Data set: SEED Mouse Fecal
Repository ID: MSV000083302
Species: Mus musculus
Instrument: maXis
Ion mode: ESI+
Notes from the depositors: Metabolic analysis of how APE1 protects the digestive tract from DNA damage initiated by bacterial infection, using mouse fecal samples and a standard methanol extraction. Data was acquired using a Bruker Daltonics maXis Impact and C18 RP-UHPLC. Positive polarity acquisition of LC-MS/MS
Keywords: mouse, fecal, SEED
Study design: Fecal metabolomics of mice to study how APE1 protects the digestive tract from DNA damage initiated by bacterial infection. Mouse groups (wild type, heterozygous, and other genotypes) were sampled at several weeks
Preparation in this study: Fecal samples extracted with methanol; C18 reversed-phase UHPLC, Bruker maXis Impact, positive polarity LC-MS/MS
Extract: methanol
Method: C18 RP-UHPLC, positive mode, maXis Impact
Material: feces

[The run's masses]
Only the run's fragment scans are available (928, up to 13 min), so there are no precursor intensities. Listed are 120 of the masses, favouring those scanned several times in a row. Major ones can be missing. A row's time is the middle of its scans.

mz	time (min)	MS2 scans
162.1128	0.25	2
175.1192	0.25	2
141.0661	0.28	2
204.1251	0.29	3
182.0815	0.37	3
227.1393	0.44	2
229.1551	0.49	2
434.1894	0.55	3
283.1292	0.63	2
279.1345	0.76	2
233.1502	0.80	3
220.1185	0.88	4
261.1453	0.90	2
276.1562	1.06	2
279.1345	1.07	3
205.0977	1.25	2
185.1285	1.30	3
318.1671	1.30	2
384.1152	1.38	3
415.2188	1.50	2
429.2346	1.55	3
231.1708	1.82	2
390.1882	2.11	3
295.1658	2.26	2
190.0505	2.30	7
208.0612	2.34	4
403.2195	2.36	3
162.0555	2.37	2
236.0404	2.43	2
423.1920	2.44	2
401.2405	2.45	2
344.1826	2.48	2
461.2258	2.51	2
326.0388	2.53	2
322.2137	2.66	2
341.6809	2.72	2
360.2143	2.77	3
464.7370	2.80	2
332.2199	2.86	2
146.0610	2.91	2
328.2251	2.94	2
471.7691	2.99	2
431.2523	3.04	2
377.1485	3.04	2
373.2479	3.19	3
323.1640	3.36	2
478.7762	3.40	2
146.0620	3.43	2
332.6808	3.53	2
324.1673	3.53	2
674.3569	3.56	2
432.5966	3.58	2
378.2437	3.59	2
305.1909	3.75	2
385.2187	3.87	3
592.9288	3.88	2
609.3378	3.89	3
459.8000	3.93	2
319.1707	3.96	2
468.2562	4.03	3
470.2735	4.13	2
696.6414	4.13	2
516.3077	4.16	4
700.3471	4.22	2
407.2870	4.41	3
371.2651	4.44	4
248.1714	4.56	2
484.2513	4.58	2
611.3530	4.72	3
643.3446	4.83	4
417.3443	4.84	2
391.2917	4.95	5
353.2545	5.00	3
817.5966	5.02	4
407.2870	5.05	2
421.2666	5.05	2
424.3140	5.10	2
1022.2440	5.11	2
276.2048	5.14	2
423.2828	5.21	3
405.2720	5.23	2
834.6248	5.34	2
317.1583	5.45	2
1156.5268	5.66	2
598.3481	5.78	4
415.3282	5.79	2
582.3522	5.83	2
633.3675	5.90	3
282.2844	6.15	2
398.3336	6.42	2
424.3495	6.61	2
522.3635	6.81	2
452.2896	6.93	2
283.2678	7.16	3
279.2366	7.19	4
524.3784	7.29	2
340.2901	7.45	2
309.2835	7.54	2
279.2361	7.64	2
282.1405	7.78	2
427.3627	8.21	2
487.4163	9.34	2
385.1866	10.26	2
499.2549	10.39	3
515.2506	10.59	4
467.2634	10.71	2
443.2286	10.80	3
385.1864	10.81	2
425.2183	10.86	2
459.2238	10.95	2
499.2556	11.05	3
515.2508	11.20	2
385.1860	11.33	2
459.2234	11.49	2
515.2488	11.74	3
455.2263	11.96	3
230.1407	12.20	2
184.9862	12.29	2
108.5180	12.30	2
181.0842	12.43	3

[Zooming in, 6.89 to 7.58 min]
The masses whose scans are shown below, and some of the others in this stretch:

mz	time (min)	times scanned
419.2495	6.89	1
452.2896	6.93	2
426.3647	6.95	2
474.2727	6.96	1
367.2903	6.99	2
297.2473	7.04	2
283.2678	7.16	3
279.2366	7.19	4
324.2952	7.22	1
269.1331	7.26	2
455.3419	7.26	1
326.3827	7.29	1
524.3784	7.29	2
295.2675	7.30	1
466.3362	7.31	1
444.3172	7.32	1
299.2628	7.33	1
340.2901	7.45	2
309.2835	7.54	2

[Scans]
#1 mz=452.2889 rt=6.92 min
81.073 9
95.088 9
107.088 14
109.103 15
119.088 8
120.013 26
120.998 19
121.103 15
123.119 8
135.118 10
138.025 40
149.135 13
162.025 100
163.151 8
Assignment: By mass alone: 163.151 C12H19+, 149.135 C11H17+, 135.118 C10H15+, 123.119 C9H15+, 121.103 C9H13+, 109.103 C8H13+, 95.088 C7H11+.

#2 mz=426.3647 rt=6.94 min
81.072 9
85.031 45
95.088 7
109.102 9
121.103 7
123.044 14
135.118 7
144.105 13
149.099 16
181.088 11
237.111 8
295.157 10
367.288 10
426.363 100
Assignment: Ion formula C25H48NO4+; adduct and structure open. A better scan would help confirm this. Estimated probability 0.96.
Assigned peaks: m/z 81.072 C6H9+; m/z 85.031 C4H5O2+; m/z 95.088 C7H11+; m/z 109.102 C8H13+; m/z 121.103 C9H13+; m/z 123.044 C7H7O2+; m/z 135.118 C10H15+; m/z 181.088 C10H13O3+; m/z 367.288 C22H39O4+ loss of C3H9N; m/z 426.363 C25H48NO4+ precursor

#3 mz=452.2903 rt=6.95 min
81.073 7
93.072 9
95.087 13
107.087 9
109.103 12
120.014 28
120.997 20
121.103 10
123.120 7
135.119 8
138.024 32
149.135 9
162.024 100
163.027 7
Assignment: Tentative composition C25H42NO4S+. This ion alone may not settle the call. Estimated probability 0.54.
Assigned peaks: m/z 93.072 C7H9+; m/z 95.087 C7H11+; m/z 107.087 C8H11+; m/z 109.103 C8H13+; m/z 120.014 C3H6NO2S+; m/z 120.997 C3H5O3S+; m/z 121.103 C9H13+; m/z 138.024 C3H8NO3S+; m/z 162.024 C5H8NO3S+

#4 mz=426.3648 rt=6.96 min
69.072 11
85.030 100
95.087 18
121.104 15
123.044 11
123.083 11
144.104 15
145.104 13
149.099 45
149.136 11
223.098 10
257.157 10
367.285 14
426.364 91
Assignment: Ion formula C25H48NO4+; adduct and structure open. A better scan would help confirm this. Estimated probability 0.96.
Assigned peaks: m/z 69.072 C5H9+; m/z 85.030 C4H5O2+; m/z 95.087 C7H11+; m/z 123.044 C7H7O2+; m/z 144.104 C7H14NO2+; m/z 367.285 C22H39O4+ loss of C3H9N; m/z 426.364 C25H48NO4+ precursor

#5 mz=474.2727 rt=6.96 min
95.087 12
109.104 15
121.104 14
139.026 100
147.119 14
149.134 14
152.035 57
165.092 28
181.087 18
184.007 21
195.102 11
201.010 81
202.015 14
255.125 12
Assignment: Tentative composition C25H41NNaO4S+. A better scan would help confirm this. Estimated probability 0.53.
Assigned peaks: m/z 95.087 C7H11+; m/z 149.134 C11H17+; m/z 152.035 C7H6NO3+; m/z 165.092 C10H13O2+; m/z 181.087 C10H13O3+
Ranked candidates for C25H41NO4S [M+Na]+: CC(=O)NC(CS(=O)CC=C(C)CCC=C(C)CCC=C(C)CCC=C(C)C)C(=O)O (0.22); something else (0.78)

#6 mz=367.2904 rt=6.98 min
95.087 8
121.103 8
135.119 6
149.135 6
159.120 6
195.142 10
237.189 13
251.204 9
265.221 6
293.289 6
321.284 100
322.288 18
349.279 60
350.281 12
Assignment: Likely formula C22H38O4 ([M+H]+, ion C22H39O4+).

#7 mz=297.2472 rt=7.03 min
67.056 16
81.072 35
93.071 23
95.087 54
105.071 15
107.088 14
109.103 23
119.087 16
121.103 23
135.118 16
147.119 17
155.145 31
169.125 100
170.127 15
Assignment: Ion formula C18H33O3+; adduct and structure open. A better scan would help confirm this. Estimated probability 0.92.
Assigned peaks: m/z 67.056 C5H7+; m/z 81.072 C6H9+; m/z 93.071 C7H9+; m/z 95.087 C7H11+; m/z 105.071 C8H9+; m/z 107.088 C8H11+; m/z 109.103 C8H13+; m/z 119.087 C9H11+; m/z 121.103 C9H13+; m/z 135.118 C10H15+; m/z 147.119 C11H15+; m/z 155.145 C10H19O+; m/z 169.125 C10H17O2+

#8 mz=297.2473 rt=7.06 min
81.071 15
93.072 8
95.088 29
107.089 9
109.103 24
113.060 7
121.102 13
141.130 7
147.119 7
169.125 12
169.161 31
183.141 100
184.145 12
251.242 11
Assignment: Tentative composition C18H33O3+. Estimated probability 0.80.
Assigned peaks: m/z 81.071 C6H9+; m/z 93.072 C7H9+; m/z 109.103 C8H13+; m/z 113.060 C6H9O2+; m/z 121.102 C9H13+; m/z 141.130 C9H17O+; m/z 147.119 C11H15+; m/z 169.125 C10H17O2+; m/z 169.161 C11H21O+; m/z 183.141 C11H19O2+

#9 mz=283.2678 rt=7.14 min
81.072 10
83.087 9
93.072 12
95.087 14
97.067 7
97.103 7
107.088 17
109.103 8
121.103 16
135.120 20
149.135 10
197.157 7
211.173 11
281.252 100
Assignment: Tentative composition C18H35O2+. Some main peaks are unassigned, so the spectrum may be mixed.

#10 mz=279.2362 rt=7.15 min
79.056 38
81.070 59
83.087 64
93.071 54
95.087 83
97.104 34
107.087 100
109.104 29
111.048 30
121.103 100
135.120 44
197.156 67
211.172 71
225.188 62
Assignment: Tentative composition C18H31O2+. A better scan would help confirm this. Estimated probability 0.68.
Assigned peaks: m/z 79.056 C6H7+; m/z 81.070 C6H9+; m/z 83.087 C6H11+; m/z 93.071 C7H9+; m/z 95.087 C7H11+; m/z 107.087 C8H11+; m/z 109.104 C8H13+; m/z 121.103 C9H13+; m/z 197.156 C12H21O2+ loss of C6H10; m/z 211.172 C13H23O2+ loss of C5H8; m/z 225.188 C14H25O2+ loss of C4H6

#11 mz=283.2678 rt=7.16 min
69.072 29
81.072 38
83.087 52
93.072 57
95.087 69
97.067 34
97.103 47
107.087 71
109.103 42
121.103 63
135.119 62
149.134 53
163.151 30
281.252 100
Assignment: Tentative composition C18H35O2+. This ion alone may not settle the call. Estimated probability 0.83.
Assigned peaks: m/z 69.072 C5H9+; m/z 81.072 C6H9+; m/z 83.087 C6H11+; m/z 93.072 C7H9+; m/z 95.087 C7H11+; m/z 97.067 C6H9O+; m/z 97.103 C7H13+; m/z 107.087 C8H11+; m/z 109.103 C8H13+; m/z 121.103 C9H13+; m/z 135.119 C10H15+; m/z 149.134 C11H17+

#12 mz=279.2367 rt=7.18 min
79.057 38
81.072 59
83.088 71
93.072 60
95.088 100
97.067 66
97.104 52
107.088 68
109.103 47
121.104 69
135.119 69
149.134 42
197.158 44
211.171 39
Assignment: Ion formula C18H31O2+; adduct and structure open. Estimated probability 0.91. Class: Fatty Acyls. A better scan would help confirm this.
Assigned peaks: m/z 81.072 C6H9+; m/z 83.088 C6H11+; m/z 93.072 C7H9+; m/z 95.088 C7H11+; m/z 107.088 C8H11+; m/z 109.103 C8H13+; m/z 149.134 C11H17+; m/z 211.171 C13H23O2+ loss of C5H8

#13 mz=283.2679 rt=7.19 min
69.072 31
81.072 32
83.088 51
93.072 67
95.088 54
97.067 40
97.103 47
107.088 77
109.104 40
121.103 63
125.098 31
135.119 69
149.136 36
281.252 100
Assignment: By mass alone: 109.104 C8H13+, 97.103 C7H13+, 95.088 C7H11+, 81.072 C6H9+, 69.072 C5H9+.

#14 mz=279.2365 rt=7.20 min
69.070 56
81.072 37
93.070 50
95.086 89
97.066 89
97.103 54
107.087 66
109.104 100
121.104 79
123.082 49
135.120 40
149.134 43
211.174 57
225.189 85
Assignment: Tentative composition C18H31O2+. A better scan would help confirm this. Estimated probability 0.67.
Assigned peaks: m/z 69.070 C5H9+; m/z 81.072 C6H9+; m/z 93.070 C7H9+; m/z 95.086 C7H11+; m/z 97.066 C6H9O+; m/z 97.103 C7H13+; m/z 107.087 C8H11+; m/z 123.082 C8H11O+; m/z 149.134 C11H17+

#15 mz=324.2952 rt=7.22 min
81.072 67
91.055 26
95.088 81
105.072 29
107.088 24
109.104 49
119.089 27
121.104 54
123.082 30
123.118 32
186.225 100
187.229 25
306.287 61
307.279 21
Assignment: Ion formula C20H38NO2+; adduct and structure open. A better scan would help confirm this.

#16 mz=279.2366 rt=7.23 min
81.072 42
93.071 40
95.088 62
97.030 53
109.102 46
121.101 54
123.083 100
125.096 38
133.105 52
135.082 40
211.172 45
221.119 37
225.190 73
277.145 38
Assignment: Tentative composition C18H31O2+. A better scan would help confirm this. Estimated probability 0.69.
Assigned peaks: m/z 81.072 C6H9+; m/z 93.071 C7H9+; m/z 97.030 C5H5O2+; m/z 109.102 C8H13+; m/z 121.101 C9H13+; m/z 125.096 C8H13O+; m/z 135.082 C9H11O+; m/z 211.172 C13H23O2+ loss of C5H8

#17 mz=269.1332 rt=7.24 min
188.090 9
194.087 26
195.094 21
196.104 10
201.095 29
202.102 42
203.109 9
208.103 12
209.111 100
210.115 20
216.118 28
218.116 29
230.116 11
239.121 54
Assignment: Precursor loses CH2O to 239.121, C2H4O2 to 209.111. Formula candidates: C13H21N2O2S+ 0.28.

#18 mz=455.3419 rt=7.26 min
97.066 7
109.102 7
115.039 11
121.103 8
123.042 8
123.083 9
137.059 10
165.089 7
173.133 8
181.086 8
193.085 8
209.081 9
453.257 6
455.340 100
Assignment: Tentative composition C24H48NaO6+. A better scan would help confirm this. Estimated probability 0.74.
Assigned peaks: m/z 97.066 C6H9O+; m/z 109.102 C8H13+; m/z 121.103 C9H13+; m/z 123.042 C5H8NaO2+; m/z 165.089 C8H14NaO2+; m/z 173.133 C13H17+; m/z 455.340 C24H48NaO6+ precursor

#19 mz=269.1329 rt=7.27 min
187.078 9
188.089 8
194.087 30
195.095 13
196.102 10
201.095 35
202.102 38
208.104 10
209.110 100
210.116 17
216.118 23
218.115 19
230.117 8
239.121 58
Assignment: Precursor loses CH2O to 239.121, C2H4O2 to 209.110. Formula candidates: C13H21N2O2S+ 0.19.

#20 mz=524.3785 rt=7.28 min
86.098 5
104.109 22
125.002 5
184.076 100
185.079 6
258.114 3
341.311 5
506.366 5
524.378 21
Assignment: Ion formula C26H55NO7P+; adduct and structure open. A better scan would help confirm this. Estimated probability 0.97.
Assigned peaks: m/z 86.098 C5H12N+; m/z 104.109 C5H14NO+; m/z 125.002 C2H6O4P+; m/z 506.366 C26H53NO6P+ loss of H2O; m/z 524.378 C26H55NO7P+ precursor

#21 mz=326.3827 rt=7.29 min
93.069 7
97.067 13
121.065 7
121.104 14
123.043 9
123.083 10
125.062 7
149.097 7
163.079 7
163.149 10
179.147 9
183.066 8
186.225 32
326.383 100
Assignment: Tentative composition C22H48N+. A better scan would help confirm this.

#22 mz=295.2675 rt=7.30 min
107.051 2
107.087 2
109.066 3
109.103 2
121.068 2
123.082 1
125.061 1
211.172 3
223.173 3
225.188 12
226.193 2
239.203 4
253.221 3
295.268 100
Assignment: Tentative composition C19H35O2+. Estimated probability 0.73.
Assigned peaks: m/z 107.051 C7H7O+; m/z 107.087 C8H11+; m/z 109.066 C7H9O+; m/z 109.103 C8H13+; m/z 123.082 C8H11O+; m/z 125.061 C7H9O2+; m/z 211.172 C13H23O2+ loss of C6H12; m/z 225.188 C14H25O2+ loss of C5H10; m/z 239.203 C15H27O2+ loss of C4H8; m/z 295.268 C19H35O2+ precursor

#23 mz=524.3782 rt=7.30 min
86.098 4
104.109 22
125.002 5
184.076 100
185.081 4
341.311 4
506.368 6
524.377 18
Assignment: Ion formula C26H55NO7P+; adduct and structure open. Estimated probability 0.97. Class: Glycerophospholipids. A better scan would help confirm this.
Assigned peaks: m/z 86.098 C5H12N+; m/z 104.109 C5H14NO+; m/z 125.002 C2H6O4P+; m/z 506.368 C26H53NO6P+ loss of H2O; m/z 524.377 C26H55NO7P+ precursor

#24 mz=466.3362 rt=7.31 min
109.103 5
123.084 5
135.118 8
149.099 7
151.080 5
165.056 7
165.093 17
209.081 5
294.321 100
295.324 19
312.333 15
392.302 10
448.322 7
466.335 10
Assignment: Ion formula C23H49NO6P+; adduct and structure open. A better scan would help confirm this.

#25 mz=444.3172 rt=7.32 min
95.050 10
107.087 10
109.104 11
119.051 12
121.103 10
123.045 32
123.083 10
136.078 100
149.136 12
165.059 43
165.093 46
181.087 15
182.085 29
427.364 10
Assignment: Likely the lipid FA 18:2 amide of tyrosine (C27H41NO4, [M+H]+). A better scan would help confirm this. Estimated probability 0.78.
Assigned peaks: m/z 95.050 C6H7O+; m/z 107.087 C8H11+; m/z 119.051 C8H7O+; m/z 121.103 C9H13+; m/z 123.045 C7H7O2+; m/z 123.083 C8H11O+; m/z 136.078 C8H10NO+; m/z 165.093 C10H13O2+; m/z 181.087 C10H13O3+

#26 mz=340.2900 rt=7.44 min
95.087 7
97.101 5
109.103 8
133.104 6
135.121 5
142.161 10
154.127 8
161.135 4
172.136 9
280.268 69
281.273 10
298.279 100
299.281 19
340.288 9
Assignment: Likely formula C20H37NO3 ([M+H]+, ion C20H38NO3+). Estimated probability 0.76. Class: Fatty Acyls.
Assigned peaks: m/z 95.087 C7H11+; m/z 97.101 C7H13+; m/z 109.103 C8H13+; m/z 142.161 C9H20N+; m/z 161.135 C12H17+; m/z 280.268 C18H34NO+ loss of C2H4O2; m/z 298.279 C18H36NO2+ loss of C2H2O; m/z 340.288 C20H38NO3+ precursor

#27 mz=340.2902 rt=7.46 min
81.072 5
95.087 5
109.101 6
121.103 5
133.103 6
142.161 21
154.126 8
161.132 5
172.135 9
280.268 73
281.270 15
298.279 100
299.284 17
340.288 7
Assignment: Likely formula C20H37NO3 ([M+H]+, ion C20H38NO3+). Estimated probability 0.76.
Assigned peaks: m/z 81.072 C6H9+; m/z 95.087 C7H11+; m/z 109.101 C8H13+; m/z 121.103 C9H13+; m/z 133.103 C10H13+; m/z 142.161 C9H20N+; m/z 161.132 C12H17+; m/z 172.135 C9H18NO2+; m/z 280.268 C18H34NO+ loss of C2H4O2; m/z 298.279 C18H36NO2+ loss of C2H2O; m/z 340.288 C20H38NO3+ precursor

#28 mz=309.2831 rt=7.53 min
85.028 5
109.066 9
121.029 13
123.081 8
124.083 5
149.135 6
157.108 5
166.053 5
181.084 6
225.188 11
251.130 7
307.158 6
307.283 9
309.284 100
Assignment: Tentative composition C20H37O2+. A better scan would help confirm this.

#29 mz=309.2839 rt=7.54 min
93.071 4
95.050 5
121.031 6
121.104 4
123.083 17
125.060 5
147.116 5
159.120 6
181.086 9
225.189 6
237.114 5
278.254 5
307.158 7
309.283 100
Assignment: Tentative composition C20H37O2+. A better scan would help confirm this.

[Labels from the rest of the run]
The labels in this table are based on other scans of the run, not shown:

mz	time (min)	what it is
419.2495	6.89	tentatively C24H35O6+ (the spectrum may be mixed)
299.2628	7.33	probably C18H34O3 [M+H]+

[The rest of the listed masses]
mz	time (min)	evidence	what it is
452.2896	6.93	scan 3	tentatively C25H42NO4S+
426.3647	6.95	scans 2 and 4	probably C25H48NO4+
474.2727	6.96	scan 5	tentatively C25H41NNaO4S+
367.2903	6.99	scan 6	probably C22H38O4 [M+H]+
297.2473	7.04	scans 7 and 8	probably C18H33O3+
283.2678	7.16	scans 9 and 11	tentatively C18H35O2+ (the spectrum may be mixed)
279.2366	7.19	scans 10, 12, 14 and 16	tentatively C18H31O2+
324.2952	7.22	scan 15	probably C20H38NO2+
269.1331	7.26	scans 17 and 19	unassigned
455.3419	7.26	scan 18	tentatively C24H48NaO6+
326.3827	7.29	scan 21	tentatively C22H48N+
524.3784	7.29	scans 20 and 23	probably C26H55NO7P+
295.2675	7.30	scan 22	tentatively C19H35O2+
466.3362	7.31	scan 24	probably C23H49NO6P+
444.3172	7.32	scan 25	likely FA 18:2 amide of tyrosine, C27H41NO4 [M+H]+
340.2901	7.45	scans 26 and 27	probably C20H37NO3 [M+H]+
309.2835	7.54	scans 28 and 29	tentatively C20H37O2+